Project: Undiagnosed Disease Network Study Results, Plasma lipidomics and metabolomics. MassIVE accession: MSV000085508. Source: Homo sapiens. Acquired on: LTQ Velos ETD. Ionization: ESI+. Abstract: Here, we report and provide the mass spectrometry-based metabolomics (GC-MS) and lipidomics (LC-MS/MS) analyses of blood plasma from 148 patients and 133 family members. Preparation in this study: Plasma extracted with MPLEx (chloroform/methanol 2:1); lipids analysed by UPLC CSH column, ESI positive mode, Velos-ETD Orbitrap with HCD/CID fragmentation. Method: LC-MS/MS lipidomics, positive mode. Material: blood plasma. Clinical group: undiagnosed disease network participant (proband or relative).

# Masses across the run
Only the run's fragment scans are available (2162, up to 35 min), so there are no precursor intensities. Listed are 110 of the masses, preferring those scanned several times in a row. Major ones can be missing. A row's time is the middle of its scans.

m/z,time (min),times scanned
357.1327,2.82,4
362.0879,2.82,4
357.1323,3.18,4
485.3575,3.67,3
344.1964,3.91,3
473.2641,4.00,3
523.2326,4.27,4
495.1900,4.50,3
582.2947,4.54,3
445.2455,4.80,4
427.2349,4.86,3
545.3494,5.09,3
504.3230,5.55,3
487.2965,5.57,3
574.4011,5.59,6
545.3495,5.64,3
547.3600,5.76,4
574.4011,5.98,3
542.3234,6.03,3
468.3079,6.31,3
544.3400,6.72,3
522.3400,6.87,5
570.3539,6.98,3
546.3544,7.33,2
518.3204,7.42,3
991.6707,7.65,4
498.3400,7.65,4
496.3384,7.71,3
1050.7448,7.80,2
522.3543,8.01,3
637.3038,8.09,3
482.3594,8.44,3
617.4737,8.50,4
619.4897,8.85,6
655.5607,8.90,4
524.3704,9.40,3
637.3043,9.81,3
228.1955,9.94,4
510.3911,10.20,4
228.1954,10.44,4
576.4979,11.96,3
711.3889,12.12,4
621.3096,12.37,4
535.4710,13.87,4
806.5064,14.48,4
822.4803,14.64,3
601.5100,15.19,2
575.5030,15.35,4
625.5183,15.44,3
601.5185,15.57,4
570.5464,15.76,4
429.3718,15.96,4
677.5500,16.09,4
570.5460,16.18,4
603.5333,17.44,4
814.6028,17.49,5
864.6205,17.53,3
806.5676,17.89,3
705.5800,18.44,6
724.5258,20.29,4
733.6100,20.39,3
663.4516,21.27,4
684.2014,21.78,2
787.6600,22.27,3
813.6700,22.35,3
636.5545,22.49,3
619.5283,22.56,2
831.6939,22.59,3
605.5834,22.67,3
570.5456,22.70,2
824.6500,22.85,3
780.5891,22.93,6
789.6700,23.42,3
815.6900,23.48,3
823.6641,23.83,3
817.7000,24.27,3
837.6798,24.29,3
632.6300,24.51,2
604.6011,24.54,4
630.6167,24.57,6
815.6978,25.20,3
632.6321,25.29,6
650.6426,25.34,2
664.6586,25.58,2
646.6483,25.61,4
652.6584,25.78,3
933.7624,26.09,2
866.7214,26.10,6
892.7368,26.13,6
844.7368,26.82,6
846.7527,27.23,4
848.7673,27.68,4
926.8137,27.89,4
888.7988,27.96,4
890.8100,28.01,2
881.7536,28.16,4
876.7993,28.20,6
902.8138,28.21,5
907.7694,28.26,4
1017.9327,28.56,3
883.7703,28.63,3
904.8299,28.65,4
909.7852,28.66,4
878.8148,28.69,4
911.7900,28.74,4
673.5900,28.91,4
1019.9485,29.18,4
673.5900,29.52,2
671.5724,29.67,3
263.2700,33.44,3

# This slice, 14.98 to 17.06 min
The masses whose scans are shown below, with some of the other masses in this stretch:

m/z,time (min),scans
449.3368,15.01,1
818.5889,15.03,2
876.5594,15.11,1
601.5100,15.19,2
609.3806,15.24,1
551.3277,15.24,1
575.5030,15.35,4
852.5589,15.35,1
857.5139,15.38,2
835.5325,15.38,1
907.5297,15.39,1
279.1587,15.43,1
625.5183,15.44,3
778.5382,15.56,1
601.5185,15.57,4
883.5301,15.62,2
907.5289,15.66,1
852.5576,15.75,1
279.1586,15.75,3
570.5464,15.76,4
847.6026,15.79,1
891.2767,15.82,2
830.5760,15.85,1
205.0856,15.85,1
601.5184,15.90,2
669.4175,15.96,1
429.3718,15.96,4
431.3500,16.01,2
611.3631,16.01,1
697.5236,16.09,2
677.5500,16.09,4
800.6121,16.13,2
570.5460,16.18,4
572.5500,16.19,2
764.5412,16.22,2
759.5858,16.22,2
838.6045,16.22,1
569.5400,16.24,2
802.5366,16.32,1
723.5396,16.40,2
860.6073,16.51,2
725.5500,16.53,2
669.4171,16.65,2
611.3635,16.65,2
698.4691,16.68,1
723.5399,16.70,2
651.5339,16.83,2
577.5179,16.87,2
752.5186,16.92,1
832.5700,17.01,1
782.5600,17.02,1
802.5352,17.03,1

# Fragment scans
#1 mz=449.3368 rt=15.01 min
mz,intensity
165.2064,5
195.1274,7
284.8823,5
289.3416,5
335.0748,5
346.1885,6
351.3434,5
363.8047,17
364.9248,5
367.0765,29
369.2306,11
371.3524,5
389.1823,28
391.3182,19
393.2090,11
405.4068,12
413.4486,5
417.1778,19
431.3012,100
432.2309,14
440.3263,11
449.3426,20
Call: Ion formula probably C26H45N2O4+. This scan alone may not settle the call.

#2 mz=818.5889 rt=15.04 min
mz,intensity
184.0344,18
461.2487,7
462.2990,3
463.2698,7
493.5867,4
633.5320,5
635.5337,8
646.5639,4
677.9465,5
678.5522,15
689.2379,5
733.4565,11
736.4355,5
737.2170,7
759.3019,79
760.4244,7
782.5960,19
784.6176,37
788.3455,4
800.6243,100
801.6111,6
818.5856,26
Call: Ion formula probably C44H85NO10P+. This scan alone may not settle the call. Some main peaks are unassigned, so the spectrum may be mixed.

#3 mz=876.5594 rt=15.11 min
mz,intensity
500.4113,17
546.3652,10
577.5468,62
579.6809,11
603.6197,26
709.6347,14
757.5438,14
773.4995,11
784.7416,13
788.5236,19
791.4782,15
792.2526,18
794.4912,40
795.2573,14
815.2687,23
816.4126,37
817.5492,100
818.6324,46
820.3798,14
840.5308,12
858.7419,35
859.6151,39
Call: Ion formula probably C50H79NNaO10+. Another ion of the same compound would help confirm this.

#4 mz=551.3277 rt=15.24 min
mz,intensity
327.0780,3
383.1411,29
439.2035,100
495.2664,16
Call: [M+H]+ of C34H47O4P; best candidate, uncertain: bis(2,4-ditert-butylphenyl) phenyl phosphate, CC(C)(C)c1ccc(OP(=O)(Oc2ccccc2)Oc2ccc(C(C)(C)C)cc2C(C)(C)C)c(C(C)(C)C)c1. Class: Organic phosphoric acids and derivatives.
Chance of each structure for C34H47O4P [M+H]+:
  bis(2,4-ditert-butylphenyl) phenyl phosphate, CC(C)(C)c1ccc(OP(=O)(Oc2ccccc2)Oc2ccc(C(C)(C)C)cc2C(C)(C)C)c(C(C)(C)C)c1, p=55%
  not listed, p=45%
Annotated peaks:
  383.1411 = C22H24O4P+
  439.2035 = C26H32O4P+
  495.2664 = C30H40O4P+ loss of C4H8

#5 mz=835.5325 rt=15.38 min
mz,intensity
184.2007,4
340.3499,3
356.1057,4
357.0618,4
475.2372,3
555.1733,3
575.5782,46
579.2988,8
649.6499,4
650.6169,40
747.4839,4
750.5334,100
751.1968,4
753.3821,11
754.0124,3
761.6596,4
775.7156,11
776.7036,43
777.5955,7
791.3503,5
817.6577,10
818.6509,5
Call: Ion formula probably C43H80O13P+. Another ion of the same compound would help confirm this.

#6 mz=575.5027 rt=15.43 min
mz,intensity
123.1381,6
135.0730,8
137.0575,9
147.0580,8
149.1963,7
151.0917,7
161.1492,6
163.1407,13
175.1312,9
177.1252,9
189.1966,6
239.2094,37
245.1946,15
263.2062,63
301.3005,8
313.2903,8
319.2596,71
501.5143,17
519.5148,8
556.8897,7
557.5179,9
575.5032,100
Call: Ion formula C37H67O4+; adduct and structure open. This scan alone may not settle the call. Some main peaks are unassigned, so the spectrum may be mixed.

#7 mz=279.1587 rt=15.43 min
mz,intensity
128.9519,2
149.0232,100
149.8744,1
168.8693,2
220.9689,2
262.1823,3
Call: Likely formula C16H22O4 ([M+H]+, ion C16H23O4+). Class: Benzene and substituted derivatives.
Annotated peaks:
  149.0232 = C8H5O3+

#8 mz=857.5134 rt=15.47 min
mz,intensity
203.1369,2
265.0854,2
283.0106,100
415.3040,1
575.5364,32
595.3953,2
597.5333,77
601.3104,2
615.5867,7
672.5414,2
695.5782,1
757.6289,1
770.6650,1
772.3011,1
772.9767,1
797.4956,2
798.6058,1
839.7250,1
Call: Ion formula C43H79NaO13P+; adduct and structure open. Class: Glycerophospholipids. This scan alone may not settle the call.
Annotated peaks:
  575.5364 = C36H72NaO3+
  597.5333 = C35H75NaO3P+

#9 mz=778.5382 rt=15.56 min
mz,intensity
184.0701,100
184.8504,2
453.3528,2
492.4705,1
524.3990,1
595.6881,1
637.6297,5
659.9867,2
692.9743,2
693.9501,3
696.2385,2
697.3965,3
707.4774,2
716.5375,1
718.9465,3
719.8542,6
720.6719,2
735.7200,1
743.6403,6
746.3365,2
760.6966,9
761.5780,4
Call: Ion formula probably C44H77NO8P+. This scan alone may not settle the call.

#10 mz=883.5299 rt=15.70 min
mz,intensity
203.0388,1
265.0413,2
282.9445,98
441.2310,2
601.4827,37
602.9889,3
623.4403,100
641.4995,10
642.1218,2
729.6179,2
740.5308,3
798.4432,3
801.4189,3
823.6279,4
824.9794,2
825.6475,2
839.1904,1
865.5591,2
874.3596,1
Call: Probably PI 38:6, C47H79O13P, as [M+H]+. This scan alone may not settle the call.
Annotated peaks:
  601.4827 = C38H65O5+
  623.4403 = C36H64O6P+
  641.4995 = C37H69O8+

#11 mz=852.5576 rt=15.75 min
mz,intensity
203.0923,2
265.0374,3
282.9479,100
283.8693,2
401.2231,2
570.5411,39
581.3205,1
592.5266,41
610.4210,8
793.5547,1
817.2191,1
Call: Ion formula probably C48H79NNaO10+. Another ion of the same compound would help confirm this. Some main peaks are unassigned, so the spectrum may be mixed.

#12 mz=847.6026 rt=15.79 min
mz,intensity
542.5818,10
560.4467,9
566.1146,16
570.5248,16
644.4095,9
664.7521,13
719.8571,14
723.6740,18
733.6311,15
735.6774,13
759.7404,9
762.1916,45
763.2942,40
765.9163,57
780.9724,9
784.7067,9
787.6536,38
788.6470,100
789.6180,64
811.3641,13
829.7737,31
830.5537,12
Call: Ion formula probably C48H83N2O10+. This scan alone may not settle the call. Some main peaks are unassigned, so the spectrum may be mixed.

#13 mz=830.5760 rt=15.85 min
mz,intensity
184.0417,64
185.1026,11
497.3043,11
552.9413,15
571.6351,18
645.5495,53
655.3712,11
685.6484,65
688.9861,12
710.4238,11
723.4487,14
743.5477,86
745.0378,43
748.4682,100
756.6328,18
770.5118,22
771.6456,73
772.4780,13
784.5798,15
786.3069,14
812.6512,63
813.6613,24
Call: Ion formula probably C48H80NO10+. Another ion of the same compound would help confirm this. Some main peaks are unassigned, so the spectrum may be mixed.

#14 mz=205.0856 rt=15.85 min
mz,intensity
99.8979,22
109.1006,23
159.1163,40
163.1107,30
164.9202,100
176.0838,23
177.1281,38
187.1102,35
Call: Ion formula probably C12H13O3+. This scan alone may not settle the call.

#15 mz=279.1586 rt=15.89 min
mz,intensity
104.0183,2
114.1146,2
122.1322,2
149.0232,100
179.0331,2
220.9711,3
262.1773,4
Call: Likely formula C16H22O4 ([M+H]+, ion C16H23O4+). Class: Benzene and substituted derivatives.
Annotated peaks:
  149.0232 = C8H5O3+

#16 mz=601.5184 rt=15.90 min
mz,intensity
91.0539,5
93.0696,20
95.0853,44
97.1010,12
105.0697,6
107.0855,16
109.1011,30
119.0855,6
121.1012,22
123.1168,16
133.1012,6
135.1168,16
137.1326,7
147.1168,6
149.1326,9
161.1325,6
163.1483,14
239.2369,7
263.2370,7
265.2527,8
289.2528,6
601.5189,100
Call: Likely formula C39H70O5 ([M+H-H2O]+, ion C39H69O4+).
Annotated peaks:
  91.0539 = C7H7+
  93.0696 = C7H9+
  95.0853 = C7H11+
  97.1010 = C7H13+
  105.0697 = C8H9+
  107.0855 = C8H11+
  109.1011 = C8H13+
  119.0855 = C9H11+
  121.1012 = C9H13+
  123.1168 = C9H15+
  133.1012 = C10H13+
  135.1168 = C10H15+
  137.1326 = C10H17+
  147.1168 = C11H15+
  149.1326 = C11H17+
  161.1325 = C12H17+
  163.1483 = C12H19+
  239.2369 = C16H31O+
  263.2370 = C18H31O+
  265.2527 = C18H33O+
  289.2528 = C20H33O+
  601.5189 = precursor

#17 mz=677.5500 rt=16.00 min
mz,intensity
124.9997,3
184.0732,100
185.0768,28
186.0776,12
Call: Likely inorganic or metal-containing ion. This scan alone may not settle the call.

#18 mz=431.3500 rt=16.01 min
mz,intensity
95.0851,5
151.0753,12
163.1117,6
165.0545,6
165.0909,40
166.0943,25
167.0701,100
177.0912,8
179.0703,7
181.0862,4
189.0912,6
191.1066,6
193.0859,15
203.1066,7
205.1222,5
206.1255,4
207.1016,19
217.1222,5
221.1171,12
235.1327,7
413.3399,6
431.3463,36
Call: Ion formula probably C28H47O3+. This scan alone may not settle the call.
Annotated peaks:
  95.0851 = C7H11+
  151.0753 = C9H11O2+
  163.1117 = C11H15O+
  165.0545 = C9H9O3+
  165.0909 = C10H13O2+
  167.0701 = C9H11O3+
  177.0912 = C11H13O2+
  179.0703 = C10H11O3+
  181.0862 = C10H13O3+
  189.0912 = C12H13O2+
  191.1066 = C12H15O2+
  193.0859 = C11H13O3+
  203.1066 = C13H15O2+
  205.1222 = C13H17O2+
  207.1016 = C12H15O3+
  217.1222 = C14H17O2+
  221.1171 = C13H17O3+
  235.1327 = C14H19O3+
  413.3399 = C28H45O2+ loss of H2O
  431.3463 = precursor

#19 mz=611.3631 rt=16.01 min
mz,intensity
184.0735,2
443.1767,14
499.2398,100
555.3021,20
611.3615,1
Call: Ion formula probably C40H52O3P+.
Chance of each structure for C40H51O3P [M+H]+:
  CC(C)(C)c1ccc(OP(Oc2ccc(-c3ccccc3)cc2)Oc2ccc(C(C)(C)C)cc2C(C)(C)C)c(C(C)(C)C)c1 (in silico), p=10%
  not listed, p=90%
Annotated peaks:
  443.1767 = C28H28O3P+
  499.2398 = C32H36O3P+
  555.3021 = C36H44O3P+ loss of C4H8
  611.3615 = precursor

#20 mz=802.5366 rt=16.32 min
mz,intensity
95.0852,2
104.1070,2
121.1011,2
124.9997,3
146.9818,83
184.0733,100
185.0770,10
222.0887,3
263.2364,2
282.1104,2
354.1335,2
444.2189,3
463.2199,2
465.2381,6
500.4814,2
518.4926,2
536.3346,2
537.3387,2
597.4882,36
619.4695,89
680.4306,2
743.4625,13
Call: Ion formula C44H78NNaO8P+; adduct and structure open. Class: Glycerophospholipids.
Annotated peaks:
  146.9818 = C2H5NaO4P+
  597.4882 = C39H65O4+
  743.4625 = C41H69NaO8P+ loss of C3H9N

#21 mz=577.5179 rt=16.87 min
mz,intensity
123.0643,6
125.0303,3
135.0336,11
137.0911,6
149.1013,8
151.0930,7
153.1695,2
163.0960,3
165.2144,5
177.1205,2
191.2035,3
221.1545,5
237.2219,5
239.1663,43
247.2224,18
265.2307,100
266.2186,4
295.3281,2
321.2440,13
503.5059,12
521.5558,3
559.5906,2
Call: Ion formula C37H69O4+; adduct and structure open. This scan alone may not settle the call.

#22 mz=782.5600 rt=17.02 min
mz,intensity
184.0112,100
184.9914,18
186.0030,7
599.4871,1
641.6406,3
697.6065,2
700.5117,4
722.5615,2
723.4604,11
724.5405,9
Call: Ion formula probably C44H79NO8P+. The selected precursor is its M+2 isotope peak.

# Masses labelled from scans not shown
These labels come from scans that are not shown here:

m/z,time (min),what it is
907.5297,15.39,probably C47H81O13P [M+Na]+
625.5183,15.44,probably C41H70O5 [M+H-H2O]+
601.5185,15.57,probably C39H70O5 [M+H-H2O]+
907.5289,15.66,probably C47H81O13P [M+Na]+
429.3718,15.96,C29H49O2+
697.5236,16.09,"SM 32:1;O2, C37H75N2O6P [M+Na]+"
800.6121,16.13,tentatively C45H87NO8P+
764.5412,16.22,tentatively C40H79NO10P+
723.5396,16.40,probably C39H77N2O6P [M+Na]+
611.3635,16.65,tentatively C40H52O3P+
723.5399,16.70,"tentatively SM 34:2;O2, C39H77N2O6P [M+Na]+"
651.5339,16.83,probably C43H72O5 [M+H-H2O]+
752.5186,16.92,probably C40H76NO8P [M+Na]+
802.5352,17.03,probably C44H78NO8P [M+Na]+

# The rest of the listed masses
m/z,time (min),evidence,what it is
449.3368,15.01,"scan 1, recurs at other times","tentatively C26H45N2O4+ (perhaps background, or a peak's tail)"
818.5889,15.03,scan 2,tentatively C44H85NO10P+ (the spectrum may be mixed)
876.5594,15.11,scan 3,tentatively C50H79NNaO10+
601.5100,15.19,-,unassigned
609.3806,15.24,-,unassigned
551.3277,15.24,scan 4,"tentatively bis(2,4-ditert-butylphenyl) phenyl phosphate, C34H47O4P [M+H]+, usually a lab contaminant"
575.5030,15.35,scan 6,probably C37H67O4+ (the spectrum may be mixed)
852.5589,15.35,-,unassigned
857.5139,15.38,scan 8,probably C43H79NaO13P+
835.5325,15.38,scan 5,tentatively C43H80O13P+
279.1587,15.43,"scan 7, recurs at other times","probably C16H22O4 [M+H]+ (perhaps background, or a peak's tail)"
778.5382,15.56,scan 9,tentatively C44H77NO8P+
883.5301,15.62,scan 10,"likely PI 38:6, C47H79O13P [M+H]+"
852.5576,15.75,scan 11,tentatively C48H79NNaO10+ (the spectrum may be mixed)
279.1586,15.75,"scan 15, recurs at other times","probably C16H22O4 [M+H]+ (perhaps background, or a peak's tail)"
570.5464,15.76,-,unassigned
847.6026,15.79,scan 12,tentatively C48H83N2O10+ (the spectrum may be mixed)
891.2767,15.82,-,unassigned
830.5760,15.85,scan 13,tentatively C48H80NO10+ (the spectrum may be mixed)
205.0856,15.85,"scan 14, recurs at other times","tentatively C12H13O3+ (perhaps background, or a peak's tail)"
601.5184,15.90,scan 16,probably C39H70O5 [M+H-H2O]+
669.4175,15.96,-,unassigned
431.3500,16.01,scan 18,tentatively C28H47O3+
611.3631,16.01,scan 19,tentatively C40H52O3P+
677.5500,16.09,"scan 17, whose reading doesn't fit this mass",unassigned
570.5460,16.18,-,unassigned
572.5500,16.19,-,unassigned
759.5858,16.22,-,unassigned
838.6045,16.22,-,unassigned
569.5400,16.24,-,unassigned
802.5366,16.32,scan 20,C44H78NNaO8P+
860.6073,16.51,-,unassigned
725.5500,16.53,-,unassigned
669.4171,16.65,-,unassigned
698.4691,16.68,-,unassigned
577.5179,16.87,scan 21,probably C37H69O4+
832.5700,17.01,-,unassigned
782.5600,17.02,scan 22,perhaps an isotope peak of C44H79NO8P+